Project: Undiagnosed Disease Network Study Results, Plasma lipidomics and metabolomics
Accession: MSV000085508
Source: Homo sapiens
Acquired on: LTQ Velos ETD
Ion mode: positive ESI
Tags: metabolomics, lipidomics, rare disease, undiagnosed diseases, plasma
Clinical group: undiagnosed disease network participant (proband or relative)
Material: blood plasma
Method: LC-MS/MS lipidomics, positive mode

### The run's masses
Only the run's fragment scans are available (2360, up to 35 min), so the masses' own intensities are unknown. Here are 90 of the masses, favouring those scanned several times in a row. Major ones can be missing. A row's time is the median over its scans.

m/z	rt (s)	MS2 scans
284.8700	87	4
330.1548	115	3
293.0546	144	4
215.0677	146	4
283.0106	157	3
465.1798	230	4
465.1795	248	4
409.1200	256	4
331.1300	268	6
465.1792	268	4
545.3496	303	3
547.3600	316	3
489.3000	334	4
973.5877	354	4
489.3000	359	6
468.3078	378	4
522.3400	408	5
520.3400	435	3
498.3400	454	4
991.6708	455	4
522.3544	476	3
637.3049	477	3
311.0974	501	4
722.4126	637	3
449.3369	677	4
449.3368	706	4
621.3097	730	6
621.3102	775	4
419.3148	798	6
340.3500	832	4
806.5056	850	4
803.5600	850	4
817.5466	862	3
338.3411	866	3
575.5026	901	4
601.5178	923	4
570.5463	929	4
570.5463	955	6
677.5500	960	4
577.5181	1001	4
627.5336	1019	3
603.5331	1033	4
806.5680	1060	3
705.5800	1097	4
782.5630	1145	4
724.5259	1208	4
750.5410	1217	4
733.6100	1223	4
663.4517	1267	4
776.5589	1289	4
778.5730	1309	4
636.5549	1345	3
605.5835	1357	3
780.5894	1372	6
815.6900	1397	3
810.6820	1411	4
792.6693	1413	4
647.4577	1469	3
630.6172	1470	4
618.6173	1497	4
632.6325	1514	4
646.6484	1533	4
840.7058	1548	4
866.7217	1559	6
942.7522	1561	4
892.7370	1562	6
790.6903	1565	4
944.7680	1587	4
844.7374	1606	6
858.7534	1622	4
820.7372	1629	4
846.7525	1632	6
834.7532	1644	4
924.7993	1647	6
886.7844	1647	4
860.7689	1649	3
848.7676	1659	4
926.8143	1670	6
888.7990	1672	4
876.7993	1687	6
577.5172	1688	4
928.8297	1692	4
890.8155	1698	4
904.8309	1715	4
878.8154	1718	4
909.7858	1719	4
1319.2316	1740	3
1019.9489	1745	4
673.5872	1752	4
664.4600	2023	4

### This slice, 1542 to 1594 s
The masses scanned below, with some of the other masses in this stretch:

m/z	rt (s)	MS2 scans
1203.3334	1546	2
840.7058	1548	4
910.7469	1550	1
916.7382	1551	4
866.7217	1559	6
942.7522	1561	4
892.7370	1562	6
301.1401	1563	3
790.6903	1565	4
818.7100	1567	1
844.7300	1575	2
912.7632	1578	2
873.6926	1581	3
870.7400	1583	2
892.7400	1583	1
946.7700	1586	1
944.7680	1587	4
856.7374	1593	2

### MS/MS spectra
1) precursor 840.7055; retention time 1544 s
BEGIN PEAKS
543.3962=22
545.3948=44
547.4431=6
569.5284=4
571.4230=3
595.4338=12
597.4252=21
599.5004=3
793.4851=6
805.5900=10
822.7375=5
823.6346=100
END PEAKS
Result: Tentative composition C53H94NO6+. Some main peaks are unassigned, so the spectrum may be mixed.

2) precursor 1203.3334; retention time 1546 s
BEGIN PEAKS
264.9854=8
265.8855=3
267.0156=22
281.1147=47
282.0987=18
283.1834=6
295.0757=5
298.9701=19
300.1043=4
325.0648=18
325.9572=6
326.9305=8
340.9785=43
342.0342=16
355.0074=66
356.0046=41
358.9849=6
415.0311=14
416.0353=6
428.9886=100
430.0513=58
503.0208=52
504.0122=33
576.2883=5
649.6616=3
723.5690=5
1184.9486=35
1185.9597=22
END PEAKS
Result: Reads as siloxane background ion. A better scan would help confirm this.

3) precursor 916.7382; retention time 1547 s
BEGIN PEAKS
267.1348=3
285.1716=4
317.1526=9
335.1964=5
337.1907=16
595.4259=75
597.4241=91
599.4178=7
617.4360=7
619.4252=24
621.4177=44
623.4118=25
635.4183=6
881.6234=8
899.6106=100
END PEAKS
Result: Tentative composition C59H98NO6+. Some main peaks are unassigned, so the spectrum may be mixed.

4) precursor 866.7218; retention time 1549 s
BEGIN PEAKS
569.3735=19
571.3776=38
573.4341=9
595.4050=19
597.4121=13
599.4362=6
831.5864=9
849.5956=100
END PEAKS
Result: Tentative composition C55H96NO6+. Some main peaks are unassigned, so the spectrum may be mixed.

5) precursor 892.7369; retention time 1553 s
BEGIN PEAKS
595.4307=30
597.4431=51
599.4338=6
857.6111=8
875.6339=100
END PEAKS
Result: Tentative composition C57H98NO6+. Some main peaks are unassigned, so the spectrum may be mixed.

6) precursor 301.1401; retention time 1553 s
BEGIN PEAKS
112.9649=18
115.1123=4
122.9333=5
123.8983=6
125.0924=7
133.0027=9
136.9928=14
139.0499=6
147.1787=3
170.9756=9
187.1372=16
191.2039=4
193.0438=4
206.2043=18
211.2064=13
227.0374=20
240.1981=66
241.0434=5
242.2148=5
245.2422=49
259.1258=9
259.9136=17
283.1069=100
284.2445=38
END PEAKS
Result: Tentative composition C16H22NaO4+. A better scan would help confirm this.

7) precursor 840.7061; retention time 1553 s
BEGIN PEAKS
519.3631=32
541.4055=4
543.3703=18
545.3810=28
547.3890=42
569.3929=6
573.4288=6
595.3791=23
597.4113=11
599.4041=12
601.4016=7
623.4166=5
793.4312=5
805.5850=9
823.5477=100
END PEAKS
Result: Tentative composition C53H94NO6+. A better scan would help confirm this. Some main peaks are unassigned, so the spectrum may be mixed.

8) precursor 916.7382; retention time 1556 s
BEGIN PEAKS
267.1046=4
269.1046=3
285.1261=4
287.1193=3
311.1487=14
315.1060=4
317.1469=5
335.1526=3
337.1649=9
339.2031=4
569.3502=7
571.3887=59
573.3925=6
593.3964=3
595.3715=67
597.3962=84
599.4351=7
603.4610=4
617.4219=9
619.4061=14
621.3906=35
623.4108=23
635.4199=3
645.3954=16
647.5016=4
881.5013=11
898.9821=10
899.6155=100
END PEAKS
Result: Tentative composition C59H98NO6+. Some main peaks are unassigned, so the spectrum may be mixed.

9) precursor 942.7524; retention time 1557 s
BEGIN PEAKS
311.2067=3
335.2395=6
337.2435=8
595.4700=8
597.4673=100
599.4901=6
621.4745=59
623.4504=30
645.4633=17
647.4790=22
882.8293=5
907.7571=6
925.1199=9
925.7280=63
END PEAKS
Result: Tentative composition C61H100NO6+. Class: Glycerolipids.
Peak formulas, by exact mass: 595.4700 C39H63O4+; 597.4673 C42H61O2+; 621.4745 C40H63NO4+•; 925.7280 C61H97O6+ (NH3 lost)

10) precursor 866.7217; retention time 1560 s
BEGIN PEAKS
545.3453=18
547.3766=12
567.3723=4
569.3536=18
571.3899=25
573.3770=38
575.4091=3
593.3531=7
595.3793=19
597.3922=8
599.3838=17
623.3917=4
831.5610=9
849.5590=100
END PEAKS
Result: Tentative composition C55H96NO6+. Some main peaks are unassigned, so the spectrum may be mixed.

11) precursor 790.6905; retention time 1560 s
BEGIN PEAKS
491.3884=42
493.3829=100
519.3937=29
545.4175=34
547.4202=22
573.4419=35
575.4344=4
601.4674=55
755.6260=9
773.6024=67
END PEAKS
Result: Composition C49H92NO6+; not identified further. A better scan would help confirm this. Some main peaks are unassigned, so the spectrum may be mixed.

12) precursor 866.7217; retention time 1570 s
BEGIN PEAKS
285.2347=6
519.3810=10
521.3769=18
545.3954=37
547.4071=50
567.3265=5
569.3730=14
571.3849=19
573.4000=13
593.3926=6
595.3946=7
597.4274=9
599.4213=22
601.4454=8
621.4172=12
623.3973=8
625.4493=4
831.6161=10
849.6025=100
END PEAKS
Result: Tentative composition C55H96NO6+. Some main peaks are unassigned, so the spectrum may be mixed.

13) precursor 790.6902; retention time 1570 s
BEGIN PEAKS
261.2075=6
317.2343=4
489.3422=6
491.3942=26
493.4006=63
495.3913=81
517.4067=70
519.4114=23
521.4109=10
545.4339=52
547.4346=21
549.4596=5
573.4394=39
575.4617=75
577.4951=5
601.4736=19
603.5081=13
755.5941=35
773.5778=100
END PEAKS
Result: Tentative composition C49H92NO6+. Some main peaks are unassigned, so the spectrum may be mixed.

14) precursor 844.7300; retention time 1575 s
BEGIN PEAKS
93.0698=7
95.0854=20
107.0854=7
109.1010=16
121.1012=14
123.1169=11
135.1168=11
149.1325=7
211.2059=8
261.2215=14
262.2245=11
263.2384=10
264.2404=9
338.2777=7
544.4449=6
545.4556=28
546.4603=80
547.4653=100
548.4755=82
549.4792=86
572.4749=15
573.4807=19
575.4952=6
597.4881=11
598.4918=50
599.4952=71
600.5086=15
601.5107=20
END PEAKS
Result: Tentative composition C53H96NO6+. What was isolated is the M+2 isotope of that ion.

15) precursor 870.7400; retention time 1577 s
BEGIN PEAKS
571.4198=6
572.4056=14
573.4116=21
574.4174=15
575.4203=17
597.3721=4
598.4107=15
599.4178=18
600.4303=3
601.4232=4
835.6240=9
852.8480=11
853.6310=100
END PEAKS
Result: Tentative composition C55H98NO6+. What was isolated is the M+2 isotope of that ion.

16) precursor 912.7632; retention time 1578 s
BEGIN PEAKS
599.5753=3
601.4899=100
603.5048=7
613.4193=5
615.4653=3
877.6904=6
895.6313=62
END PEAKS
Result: Tentative composition C57H102NO7+. A better scan would help confirm this.

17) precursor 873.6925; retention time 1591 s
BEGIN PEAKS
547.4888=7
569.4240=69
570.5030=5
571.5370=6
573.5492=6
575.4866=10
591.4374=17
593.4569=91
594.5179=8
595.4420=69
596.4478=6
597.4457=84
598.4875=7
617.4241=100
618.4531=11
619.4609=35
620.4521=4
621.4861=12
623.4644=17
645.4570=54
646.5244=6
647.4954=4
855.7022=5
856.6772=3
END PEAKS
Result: Composition C55H94NaO6+; not identified further. A better scan would help confirm this.

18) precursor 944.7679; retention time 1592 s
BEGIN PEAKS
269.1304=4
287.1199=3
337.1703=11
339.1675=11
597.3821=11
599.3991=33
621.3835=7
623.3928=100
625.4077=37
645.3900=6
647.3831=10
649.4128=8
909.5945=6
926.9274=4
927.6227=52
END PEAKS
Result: Tentative composition C61H102NO6+. Some main peaks are unassigned, so the spectrum may be mixed.

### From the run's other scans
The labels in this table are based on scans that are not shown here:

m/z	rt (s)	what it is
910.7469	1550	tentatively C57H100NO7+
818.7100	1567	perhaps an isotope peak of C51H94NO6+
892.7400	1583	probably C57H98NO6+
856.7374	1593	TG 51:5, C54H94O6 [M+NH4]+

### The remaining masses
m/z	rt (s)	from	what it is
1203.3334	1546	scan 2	probably a siloxane background ion
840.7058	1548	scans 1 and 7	tentatively C53H94NO6+ (the spectrum may be mixed)
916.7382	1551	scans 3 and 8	tentatively C59H98NO6+ (the spectrum may be mixed)
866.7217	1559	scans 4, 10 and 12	tentatively C55H96NO6+ (the spectrum may be mixed)
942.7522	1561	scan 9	tentatively C61H100NO6+
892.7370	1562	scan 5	tentatively C57H98NO6+ (the spectrum may be mixed)
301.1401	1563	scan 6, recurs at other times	tentatively C16H22NaO4+ (perhaps background, or a peak's tail)
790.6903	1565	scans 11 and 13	probably C49H92NO6+ (the spectrum may be mixed)
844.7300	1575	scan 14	perhaps an isotope peak of C53H96NO6+
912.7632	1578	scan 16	tentatively C57H102NO7+
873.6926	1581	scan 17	probably C55H94NaO6+
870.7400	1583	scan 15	perhaps an isotope peak of C55H98NO6+
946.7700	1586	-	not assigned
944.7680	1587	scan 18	tentatively C61H102NO6+ (the spectrum may be mixed)